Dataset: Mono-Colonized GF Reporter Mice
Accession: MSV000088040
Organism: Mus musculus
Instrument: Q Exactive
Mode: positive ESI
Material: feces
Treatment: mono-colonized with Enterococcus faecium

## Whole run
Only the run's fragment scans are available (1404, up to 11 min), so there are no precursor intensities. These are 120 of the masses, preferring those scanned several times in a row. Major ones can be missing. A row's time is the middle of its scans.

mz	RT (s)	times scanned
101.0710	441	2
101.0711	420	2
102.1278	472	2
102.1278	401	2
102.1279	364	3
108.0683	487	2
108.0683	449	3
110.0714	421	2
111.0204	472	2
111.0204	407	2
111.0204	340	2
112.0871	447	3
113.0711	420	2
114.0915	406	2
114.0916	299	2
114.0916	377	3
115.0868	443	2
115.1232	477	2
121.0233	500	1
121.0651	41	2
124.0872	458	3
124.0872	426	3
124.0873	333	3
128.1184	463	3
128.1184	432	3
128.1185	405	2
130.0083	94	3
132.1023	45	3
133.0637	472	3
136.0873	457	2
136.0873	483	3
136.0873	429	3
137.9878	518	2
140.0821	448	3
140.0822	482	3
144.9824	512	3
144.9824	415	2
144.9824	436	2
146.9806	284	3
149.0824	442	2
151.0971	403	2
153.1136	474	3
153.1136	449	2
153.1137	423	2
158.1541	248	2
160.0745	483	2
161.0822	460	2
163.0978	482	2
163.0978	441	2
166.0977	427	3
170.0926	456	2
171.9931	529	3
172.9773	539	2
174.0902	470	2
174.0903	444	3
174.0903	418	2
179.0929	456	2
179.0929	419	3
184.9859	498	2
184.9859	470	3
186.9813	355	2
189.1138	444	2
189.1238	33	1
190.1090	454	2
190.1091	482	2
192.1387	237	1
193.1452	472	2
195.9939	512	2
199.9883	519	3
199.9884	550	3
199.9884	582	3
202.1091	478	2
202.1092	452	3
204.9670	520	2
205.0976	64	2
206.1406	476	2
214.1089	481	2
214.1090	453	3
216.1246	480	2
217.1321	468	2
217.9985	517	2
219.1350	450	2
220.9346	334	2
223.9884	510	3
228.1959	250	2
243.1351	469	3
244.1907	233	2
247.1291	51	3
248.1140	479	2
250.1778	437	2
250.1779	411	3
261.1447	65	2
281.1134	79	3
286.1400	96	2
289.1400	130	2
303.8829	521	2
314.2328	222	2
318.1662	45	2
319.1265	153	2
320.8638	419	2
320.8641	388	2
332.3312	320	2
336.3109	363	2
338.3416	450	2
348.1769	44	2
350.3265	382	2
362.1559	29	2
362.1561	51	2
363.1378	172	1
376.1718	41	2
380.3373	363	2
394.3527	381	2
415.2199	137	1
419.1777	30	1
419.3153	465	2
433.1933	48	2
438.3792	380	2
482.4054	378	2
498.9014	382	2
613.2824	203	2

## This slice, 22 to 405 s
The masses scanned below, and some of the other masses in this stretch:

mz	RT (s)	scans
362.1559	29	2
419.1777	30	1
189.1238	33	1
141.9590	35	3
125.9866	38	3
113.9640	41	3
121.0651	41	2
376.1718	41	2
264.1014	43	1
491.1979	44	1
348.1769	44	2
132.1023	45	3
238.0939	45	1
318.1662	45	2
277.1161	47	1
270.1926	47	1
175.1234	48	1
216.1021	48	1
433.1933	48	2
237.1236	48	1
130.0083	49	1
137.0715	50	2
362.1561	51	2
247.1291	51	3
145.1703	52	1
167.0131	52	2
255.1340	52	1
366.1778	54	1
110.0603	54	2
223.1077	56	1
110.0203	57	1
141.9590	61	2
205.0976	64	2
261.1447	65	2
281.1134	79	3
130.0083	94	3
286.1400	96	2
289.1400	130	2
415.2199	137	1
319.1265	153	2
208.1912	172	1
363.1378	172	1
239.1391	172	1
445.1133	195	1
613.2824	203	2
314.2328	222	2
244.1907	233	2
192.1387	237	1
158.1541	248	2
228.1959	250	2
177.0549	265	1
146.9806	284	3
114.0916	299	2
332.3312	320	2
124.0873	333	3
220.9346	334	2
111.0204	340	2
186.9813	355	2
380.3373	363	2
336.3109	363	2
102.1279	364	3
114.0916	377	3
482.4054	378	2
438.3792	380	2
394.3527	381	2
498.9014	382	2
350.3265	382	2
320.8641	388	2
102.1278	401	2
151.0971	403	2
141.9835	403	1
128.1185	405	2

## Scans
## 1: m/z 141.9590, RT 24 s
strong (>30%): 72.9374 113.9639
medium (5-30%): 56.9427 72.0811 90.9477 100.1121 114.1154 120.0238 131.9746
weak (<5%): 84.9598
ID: Likely inorganic or metal-containing ion.

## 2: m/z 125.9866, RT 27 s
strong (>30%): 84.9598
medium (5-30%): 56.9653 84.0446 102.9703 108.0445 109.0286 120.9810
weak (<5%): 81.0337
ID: Reads as calcium adduct ion (CaC3H4NO2+).

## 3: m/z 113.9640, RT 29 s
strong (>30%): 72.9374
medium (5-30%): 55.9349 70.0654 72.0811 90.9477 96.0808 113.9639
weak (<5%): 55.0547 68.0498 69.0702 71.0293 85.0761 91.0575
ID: Reads as iron adduct ion (FeC2H4NO+).

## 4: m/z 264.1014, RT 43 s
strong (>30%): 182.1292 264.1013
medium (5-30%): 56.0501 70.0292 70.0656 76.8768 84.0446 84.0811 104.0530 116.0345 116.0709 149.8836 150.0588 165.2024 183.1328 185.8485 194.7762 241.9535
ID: Best ion formula, uncertain: C9H18N3O4S+.
Assigned peaks:
- m/z 56.0501 C3H6N+
- m/z 70.0292 C3H4NO+
- m/z 70.0656 C4H8N+
- m/z 84.0446 C4H6NO+
- m/z 84.0811 C5H10N+
- m/z 104.0530 C4H10NS+
- m/z 116.0345 C4H6NO3+
- m/z 116.0709 C5H10NO2+
- m/z 150.0588 C5H12NO2S+
- m/z 182.1292 C9H16N3O+ (H2O3S lost)
- m/z 264.1013 C9H18N3O4S+ (precursor)
Candidates for C9H17N3O4S [M+H]+, with the chance of each:
- CC(C(=O)N(C)C1CCS(=O)(=O)C1)C(N)=NO (0.16)
- Asn-Met, CSCCC(NC(=O)C(N)CC(N)=O)C(=O)O (0.06)
- methionylasparagine, CSCCC(N)C(=O)NC(CC(N)=O)C(=O)O (0.06)
- CSCCC(NC(=O)NCCC(N)=O)C(=O)O (0.03)
- not listed (0.69)

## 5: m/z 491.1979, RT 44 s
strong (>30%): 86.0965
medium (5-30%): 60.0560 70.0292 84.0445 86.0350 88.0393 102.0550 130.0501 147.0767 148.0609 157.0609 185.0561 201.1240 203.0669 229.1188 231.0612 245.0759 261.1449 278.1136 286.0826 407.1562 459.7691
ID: C19H31N4O11+; most likely C19H30N4O11 as [M+H]+. No structure assigned.
Assigned peaks:
- m/z 70.0292 C3H4NO+
- m/z 84.0445 C4H6NO+
- m/z 86.0965 C5H12N+
- m/z 102.0550 C4H8NO2+
- m/z 130.0501 C5H8NO3+
- m/z 147.0767 C5H11N2O3+
- m/z 148.0609 C5H10NO4+
- m/z 157.0609 C6H9N2O3+
- m/z 185.0561 C7H9N2O4+
- m/z 201.1240 C9H17N2O3+
- m/z 203.0669 C7H11N2O5+
- m/z 229.1188 C10H17N2O4+
- m/z 231.0612 C8H11N2O6+
- m/z 261.1449 C11H21N2O5+
- m/z 278.1136 C13H16N3O4+
Candidates for C19H30N4O11 [M+H]+, with the chance of each:
- CC(C)CC(NC(=O)C(CC(=O)O)NC(=O)C(N)CC(=O)O)C(=O)NC(CCC(=O)O)C(=O)O (in silico) (0.14)
- not listed (0.86)

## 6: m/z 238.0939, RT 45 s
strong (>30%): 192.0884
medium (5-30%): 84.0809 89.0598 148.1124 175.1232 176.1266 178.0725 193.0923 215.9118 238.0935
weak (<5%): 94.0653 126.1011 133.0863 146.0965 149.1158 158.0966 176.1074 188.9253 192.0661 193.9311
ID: Tentatively Sepiapterin, CC(O)C(=O)C1=Nc2c([nH]c(N)nc2=O)NC1 (C9H11N5O3, [M+H]+).
Assigned peaks:
- m/z 84.0809 C5H10N+
- m/z 89.0598 C4H9O2+
- m/z 178.0725 C7H8N5O+ (C2H4O2 lost)
- m/z 192.0884 C8H10N5O+ (CH2O2 lost)
- m/z 238.0935 C9H12N5O3+ (precursor)
Candidates for C9H11N5O3 [M+H]+, with the chance of each:
- Sepiapterin, CC(O)C(=O)C1=Nc2c([nH]c(N)nc2=O)NC1 (0.52)
- not listed (0.48)

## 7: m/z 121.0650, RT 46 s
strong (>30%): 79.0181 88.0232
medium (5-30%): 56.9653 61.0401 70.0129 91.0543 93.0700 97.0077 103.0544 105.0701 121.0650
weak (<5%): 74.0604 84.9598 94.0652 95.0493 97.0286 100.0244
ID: Composition C8H9O+; not identified further. Possibly formed in the source.

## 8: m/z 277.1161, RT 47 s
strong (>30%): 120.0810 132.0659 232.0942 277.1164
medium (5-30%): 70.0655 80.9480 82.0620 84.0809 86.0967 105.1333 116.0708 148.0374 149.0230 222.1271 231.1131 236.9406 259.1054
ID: Best ion formula, uncertain: C12H18N2NaO4+. A better scan would help confirm this.
Assigned peaks:
- m/z 70.0655 C4H8N+
- m/z 82.0620 C3H9NNa+
- m/z 84.0809 C5H10N+
- m/z 86.0967 C5H12N+
- m/z 116.0708 C5H10NO2+
- m/z 120.0810 C8H10N+
- m/z 132.0659 C5H10NO3+
- m/z 148.0374 C6H7NNaO2+
- m/z 149.0230 C8H5O3+
- m/z 232.0942 C11H15NNaO3+ (CH3NO lost)
- m/z 259.1054 C12H16N2NaO3+ (H2O lost)
- m/z 277.1164 C12H18N2NaO4+ (precursor)

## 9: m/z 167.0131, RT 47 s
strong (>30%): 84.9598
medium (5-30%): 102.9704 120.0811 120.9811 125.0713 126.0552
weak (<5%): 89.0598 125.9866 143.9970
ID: Reads as calcium adduct ion (CaC5H7N2O2+).

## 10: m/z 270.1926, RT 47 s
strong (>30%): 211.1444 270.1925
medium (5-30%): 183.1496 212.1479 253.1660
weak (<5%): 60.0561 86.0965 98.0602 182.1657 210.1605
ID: Tentatively cyclo(L-Leu-Arg), CC(C)CC1NC(=O)C(CCCNC(=N)N)NC1=O or a related isomer (C12H23N5O2, [M+H]+).
Assigned peaks:
- m/z 98.0602 C5H8NO+
- m/z 182.1657 C10H20N3+ (C2H4N2O2 lost)
- m/z 183.1496 C10H19N2O+ (C2H5N3O lost)
- m/z 211.1444 C11H19N2O2+ (CH5N3 lost)
- m/z 253.1660 C12H21N4O2+ (NH3 lost)
- m/z 270.1925 C12H24N5O2+ (precursor)
Candidates for C12H23N5O2 [M+H]+, with the chance of each:
- cyclo(L-Leu-Arg), CC(C)CC1NC(=O)C(CCCNC(=N)N)NC1=O (0.36)
- CCC(C)C1NC(=O)C(CCCNC(=N)N)NC1=O (in silico) (0.08)
- not listed (0.56)

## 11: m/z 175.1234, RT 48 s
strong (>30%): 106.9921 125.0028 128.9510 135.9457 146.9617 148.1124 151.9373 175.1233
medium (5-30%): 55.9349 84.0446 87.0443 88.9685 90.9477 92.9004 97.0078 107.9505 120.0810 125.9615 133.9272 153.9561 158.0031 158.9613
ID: Best ion formula, uncertain: C11H15N2+. Possibly formed in the source. Some main peaks are unassigned, so the spectrum may be mixed.

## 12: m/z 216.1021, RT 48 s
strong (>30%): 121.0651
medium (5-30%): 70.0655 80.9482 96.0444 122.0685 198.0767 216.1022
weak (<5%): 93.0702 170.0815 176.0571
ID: C13H14NO2+; most likely C13H13NO2 as [M+H]+. No structure assigned.
Assigned peaks:
- m/z 70.0655 C4H8N+
- m/z 96.0444 C5H6NO+
- m/z 121.0651 C8H9O+ (C5H5NO lost)
- m/z 216.1022 C13H14NO2+ (precursor)
Candidates for C13H14NO2 [M]+, with the chance of each:
- Oc1ccc(CC[n+]2cccc(O)c2)cc1 (in silico) (0.19)
- not listed (0.81)

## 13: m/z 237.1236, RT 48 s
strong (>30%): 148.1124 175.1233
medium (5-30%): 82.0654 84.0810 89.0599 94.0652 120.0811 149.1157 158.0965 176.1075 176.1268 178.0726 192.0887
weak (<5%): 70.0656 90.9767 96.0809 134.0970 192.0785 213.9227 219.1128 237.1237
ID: Best ion formula, uncertain: C12H17N2O3+.
Assigned peaks:
- m/z 82.0654 C5H8N+
- m/z 84.0810 C5H10N+
- m/z 94.0652 C6H8N+
- m/z 120.0811 C8H10N+
- m/z 148.1124 C10H14N+ (C2H3NO3 lost)
- m/z 158.0965 C11H12N+ (CH5NO3 lost)
- m/z 175.1233 C11H15N2+ (CH2O3 lost)
- m/z 176.1075 C11H14NO+ (CH3NO2 lost)
- m/z 237.1237 C12H17N2O3+ (precursor)
Candidates for C12H18N2O4 [M+H-H2O]+, with the chance of each:
- pyrraline, NC(CCCCn1c(C=O)ccc1CO)C(=O)O (0.23)
- not listed (0.77)

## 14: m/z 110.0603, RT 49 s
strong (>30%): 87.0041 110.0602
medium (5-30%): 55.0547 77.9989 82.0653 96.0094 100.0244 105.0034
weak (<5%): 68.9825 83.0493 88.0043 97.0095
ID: Best ion formula, uncertain: C6H8NO+. This spectrum alone may not be enough to confirm it. Some main peaks are unassigned, so the spectrum may be mixed.

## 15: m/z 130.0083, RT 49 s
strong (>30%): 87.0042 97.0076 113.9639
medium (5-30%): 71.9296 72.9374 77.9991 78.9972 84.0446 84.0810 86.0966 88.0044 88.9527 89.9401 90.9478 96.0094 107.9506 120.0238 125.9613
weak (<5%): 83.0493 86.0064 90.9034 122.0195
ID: No confident formula. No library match.

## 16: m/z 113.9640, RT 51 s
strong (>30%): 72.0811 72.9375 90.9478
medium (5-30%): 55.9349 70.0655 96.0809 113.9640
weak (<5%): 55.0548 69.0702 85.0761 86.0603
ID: Reads as iron adduct ion (FeC2H4NO+). A better scan would help confirm this.

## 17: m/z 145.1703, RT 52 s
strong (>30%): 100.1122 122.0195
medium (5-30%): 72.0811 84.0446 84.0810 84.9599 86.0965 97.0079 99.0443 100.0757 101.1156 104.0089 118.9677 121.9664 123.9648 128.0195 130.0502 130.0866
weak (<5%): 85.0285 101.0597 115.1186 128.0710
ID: C8H21N2+; most likely C8H20N2 as [M+H]+. No structure assigned. Some main peaks are unassigned, so the spectrum may be mixed.

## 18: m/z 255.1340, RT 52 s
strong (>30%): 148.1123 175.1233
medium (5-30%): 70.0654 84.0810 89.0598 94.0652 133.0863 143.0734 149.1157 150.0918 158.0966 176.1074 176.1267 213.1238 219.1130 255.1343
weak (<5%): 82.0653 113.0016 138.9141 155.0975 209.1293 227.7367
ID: Tentatively pyrraline, NC(CCCCn1c(C=O)ccc1CO)C(=O)O (C12H18N2O4, [M+H]+).
Assigned peaks:
- m/z 70.0654 C4H8N+
- m/z 82.0653 C5H8N+
- m/z 84.0810 C5H10N+
- m/z 89.0598 C4H9O2+
- m/z 94.0652 C6H8N+
- m/z 133.0863 C6H13O3+
- m/z 148.1123 C10H14N+
- m/z 150.0918 C9H12NO+
- m/z 158.0966 C11H12N+
- m/z 175.1233 C11H15N2+ (CH4O4 lost)
- m/z 176.1074 C11H14NO+ (CH5NO3 lost)
- m/z 209.1293 C11H17N2O2+ (CH2O2 lost)
- m/z 213.1238 C10H17N2O3+ (C2H2O lost)
- m/z 219.1130 C12H15N2O2+ (2 H2O lost)
- m/z 255.1343 C12H19N2O4+ (precursor)
Candidates for C12H18N2O4 [M+H]+, with the chance of each:
- pyrraline, NC(CCCCn1c(C=O)ccc1CO)C(=O)O (0.54)
- not listed (0.46)

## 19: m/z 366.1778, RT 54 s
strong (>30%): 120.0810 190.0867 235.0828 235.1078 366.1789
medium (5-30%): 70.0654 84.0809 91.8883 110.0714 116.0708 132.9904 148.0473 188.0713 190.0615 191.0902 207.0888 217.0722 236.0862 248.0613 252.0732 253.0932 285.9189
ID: Low-mass fragments fit 120.0810 C8H10N+, 116.0708 C5H10NO2+, 110.0714 C5H8N3+, 84.0809 C5H10N+, 70.0654 C4H8N+. Possible markers: 120.0810 (phenylalanine immonium). Formula candidates: C16H24N5O5+, score 0.18. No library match.

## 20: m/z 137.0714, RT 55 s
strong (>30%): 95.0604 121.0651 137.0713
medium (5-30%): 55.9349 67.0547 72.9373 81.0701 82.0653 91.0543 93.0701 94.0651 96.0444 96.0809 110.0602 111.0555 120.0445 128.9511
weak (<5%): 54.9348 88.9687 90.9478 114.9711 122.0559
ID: Composition C7H9N2O+; not identified further.
Assigned peaks:
- m/z 67.0547 C5H7+ (C2H2N2O lost)
- m/z 81.0701 C6H9+ (CN2O lost)
- m/z 82.0653 C5H8N+ (C2HNO lost)
- m/z 94.0651 C6H8N+ (HNCO lost)
- m/z 95.0604 C5H7N2+ (C2H2O lost)
- m/z 96.0444 C5H6NO+ (C2H3N lost)
- m/z 110.0602 C6H8NO+ (HCN lost)
- m/z 111.0555 C5H7N2O+ (C2H2 lost)
- m/z 120.0445 C7H6NO+ (NH3 lost)
- m/z 137.0713 C7H9N2O+ (precursor)

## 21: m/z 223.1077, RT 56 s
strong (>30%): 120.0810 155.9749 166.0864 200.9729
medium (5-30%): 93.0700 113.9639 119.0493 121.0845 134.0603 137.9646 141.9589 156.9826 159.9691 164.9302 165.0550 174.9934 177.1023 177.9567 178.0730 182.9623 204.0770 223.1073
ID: [M+H]+ of C11H14N2O3; probably Glycyl-phenylalanine, NCC(=O)NC(Cc1ccccc1)C(=O)O or a near isomer.
Assigned peaks:
- m/z 93.0700 C7H9+
- m/z 119.0493 C8H7O+
- m/z 120.0810 C8H10N+
- m/z 134.0603 C8H8NO+ (C3H7NO2 lost)
- m/z 165.0550 C9H9O3+ (C2H6N2 lost)
- m/z 166.0864 C9H12NO2+ (C2H3NO lost)
- m/z 177.1023 C10H13N2O+ (CH2O2 lost)
- m/z 223.1073 C11H15N2O3+ (precursor)

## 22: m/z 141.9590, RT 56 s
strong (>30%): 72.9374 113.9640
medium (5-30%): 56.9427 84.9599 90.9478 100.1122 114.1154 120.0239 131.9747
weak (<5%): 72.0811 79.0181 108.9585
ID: Likely inorganic or metal-containing ion.

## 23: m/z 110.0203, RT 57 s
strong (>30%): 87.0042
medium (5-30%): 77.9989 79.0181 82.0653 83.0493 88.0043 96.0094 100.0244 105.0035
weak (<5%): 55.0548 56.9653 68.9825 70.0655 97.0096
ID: Likely inorganic or metal-containing ion.

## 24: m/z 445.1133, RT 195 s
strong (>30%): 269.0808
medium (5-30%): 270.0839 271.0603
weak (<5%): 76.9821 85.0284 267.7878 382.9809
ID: C22H21O10+; most likely C22H20O10 as [M+H]+. No structure assigned. A better scan would help confirm this.
Assigned peaks:
- m/z 269.0808 C16H13O4+
- m/z 271.0603 C15H11O5+

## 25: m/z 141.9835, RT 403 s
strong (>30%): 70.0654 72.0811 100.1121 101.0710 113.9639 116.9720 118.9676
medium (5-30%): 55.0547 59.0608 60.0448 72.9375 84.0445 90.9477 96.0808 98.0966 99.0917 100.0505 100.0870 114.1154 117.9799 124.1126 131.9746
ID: No confident formula. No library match.

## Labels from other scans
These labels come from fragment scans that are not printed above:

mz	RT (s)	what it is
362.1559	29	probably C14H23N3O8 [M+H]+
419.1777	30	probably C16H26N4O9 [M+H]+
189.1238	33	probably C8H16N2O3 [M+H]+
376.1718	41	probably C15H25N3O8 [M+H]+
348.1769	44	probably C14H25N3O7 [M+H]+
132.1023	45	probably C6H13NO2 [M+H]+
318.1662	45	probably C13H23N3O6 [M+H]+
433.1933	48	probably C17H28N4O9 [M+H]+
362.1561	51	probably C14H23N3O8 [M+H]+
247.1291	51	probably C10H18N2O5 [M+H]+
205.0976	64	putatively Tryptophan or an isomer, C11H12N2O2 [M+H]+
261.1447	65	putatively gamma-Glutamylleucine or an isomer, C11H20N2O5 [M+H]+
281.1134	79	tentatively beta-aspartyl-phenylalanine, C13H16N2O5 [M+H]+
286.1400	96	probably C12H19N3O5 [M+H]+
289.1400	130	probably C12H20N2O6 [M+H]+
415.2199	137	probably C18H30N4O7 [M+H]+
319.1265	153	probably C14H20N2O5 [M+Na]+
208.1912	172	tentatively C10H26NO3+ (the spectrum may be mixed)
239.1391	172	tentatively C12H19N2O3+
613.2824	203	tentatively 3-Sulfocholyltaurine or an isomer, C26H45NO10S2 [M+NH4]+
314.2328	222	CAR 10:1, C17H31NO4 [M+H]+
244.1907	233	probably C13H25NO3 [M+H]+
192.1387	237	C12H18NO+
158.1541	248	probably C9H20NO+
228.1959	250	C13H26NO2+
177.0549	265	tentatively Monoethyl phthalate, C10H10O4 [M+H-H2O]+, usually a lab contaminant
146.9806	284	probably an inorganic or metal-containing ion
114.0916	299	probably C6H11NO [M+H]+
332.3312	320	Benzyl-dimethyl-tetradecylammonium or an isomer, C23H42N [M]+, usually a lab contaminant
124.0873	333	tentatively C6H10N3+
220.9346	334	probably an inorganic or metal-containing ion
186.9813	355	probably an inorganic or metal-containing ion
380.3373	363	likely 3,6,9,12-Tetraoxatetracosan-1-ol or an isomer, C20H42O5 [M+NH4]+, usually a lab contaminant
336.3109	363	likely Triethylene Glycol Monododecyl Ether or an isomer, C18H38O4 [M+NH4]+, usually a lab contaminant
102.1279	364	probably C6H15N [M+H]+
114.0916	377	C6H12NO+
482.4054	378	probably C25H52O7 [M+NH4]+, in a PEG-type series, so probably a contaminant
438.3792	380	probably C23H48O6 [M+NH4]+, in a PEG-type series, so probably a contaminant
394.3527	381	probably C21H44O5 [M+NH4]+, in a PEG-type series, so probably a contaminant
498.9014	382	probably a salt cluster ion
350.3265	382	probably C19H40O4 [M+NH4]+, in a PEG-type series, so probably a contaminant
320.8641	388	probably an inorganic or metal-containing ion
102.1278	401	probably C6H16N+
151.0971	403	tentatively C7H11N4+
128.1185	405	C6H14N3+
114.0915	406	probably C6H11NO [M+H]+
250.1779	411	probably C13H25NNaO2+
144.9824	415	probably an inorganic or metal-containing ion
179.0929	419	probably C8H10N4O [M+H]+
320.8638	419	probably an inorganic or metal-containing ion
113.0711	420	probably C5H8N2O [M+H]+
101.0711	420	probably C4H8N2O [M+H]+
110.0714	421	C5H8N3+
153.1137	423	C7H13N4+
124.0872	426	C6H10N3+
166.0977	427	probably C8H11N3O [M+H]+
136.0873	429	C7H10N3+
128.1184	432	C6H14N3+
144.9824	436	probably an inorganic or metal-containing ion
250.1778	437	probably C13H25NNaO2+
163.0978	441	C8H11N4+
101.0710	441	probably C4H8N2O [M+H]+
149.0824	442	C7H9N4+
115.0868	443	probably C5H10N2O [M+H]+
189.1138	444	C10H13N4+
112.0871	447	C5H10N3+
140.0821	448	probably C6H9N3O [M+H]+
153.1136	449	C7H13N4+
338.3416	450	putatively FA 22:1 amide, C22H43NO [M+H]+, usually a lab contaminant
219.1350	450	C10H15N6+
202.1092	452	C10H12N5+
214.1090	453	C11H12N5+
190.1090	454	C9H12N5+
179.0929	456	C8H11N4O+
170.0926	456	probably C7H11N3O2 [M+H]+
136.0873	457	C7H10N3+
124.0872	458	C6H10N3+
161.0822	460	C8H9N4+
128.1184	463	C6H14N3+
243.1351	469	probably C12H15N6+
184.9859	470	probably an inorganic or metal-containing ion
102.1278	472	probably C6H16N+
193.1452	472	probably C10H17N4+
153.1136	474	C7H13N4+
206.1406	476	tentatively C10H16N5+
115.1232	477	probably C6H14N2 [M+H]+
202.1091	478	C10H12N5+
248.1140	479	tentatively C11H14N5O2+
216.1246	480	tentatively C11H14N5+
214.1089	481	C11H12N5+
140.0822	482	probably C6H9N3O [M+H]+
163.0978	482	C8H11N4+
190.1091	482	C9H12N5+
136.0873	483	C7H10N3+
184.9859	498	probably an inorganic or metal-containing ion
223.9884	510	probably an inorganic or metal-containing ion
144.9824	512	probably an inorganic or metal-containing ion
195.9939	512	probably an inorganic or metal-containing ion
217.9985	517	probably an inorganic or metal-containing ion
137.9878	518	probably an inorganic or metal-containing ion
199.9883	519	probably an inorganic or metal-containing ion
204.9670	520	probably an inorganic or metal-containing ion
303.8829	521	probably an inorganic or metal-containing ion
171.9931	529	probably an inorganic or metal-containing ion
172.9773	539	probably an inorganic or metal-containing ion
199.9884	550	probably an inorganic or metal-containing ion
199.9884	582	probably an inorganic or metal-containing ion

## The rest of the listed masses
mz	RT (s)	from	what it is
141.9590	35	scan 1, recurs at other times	probably an inorganic or metal-containing ion (perhaps background, or a peak's tail)
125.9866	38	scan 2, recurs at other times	probably a calcium adduct ion (perhaps background, or a peak's tail)
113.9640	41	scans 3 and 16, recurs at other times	probably an iron adduct ion (perhaps background, or a peak's tail)
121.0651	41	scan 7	probably C8H9O+
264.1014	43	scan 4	tentatively C9H18N3O4S+
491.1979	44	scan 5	probably C19H30N4O11 [M+H]+
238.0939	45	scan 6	tentatively Sepiapterin, C9H11N5O3 [M+H]+
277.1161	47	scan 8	tentatively C12H18N2NaO4+
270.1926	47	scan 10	tentatively cyclo(L-Leu-Arg) or an isomer, C12H23N5O2 [M+H]+
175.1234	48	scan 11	tentatively C11H15N2+ (the spectrum may be mixed)
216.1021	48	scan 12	probably C13H13NO2 [M+H]+
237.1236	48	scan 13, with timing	probably [M+H-H2O]+ of the molecule that gives 255.1340 (tentatively pyrraline)
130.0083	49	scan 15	unlabelled
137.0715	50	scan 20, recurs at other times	C7H9N2O+ (perhaps background, or a peak's tail)
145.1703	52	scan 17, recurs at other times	probably C8H20N2 [M+H]+ (the spectrum may be mixed) (perhaps background, or a peak's tail)
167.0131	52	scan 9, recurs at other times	probably a calcium adduct ion (perhaps background, or a peak's tail)
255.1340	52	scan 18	tentatively pyrraline, C12H18N2O4 [M+H]+
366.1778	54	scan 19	unlabelled
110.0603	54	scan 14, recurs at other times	tentatively C6H8NO+ (the spectrum may be mixed) (perhaps background, or a peak's tail)
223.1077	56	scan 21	likely Glycyl-phenylalanine or an isomer, C11H14N2O3 [M+H]+
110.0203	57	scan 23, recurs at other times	probably an inorganic or metal-containing ion (perhaps background, or a peak's tail)
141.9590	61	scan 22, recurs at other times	probably an inorganic or metal-containing ion (perhaps background, or a peak's tail)
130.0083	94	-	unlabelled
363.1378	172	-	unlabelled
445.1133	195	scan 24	probably C22H20O10 [M+H]+
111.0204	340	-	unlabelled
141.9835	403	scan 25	unlabelled
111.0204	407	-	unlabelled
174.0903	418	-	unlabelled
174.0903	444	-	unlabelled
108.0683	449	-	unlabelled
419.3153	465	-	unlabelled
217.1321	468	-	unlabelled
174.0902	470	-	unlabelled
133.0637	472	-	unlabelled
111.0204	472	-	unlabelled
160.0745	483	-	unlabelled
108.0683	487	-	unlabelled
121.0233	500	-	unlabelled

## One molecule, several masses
- At 52 s, 2 masses probably come from one molecule, tentatively pyrraline (C12H18N2O4): 255.1340 [M+H]+ and 237.1236 [M+H-H2O]+.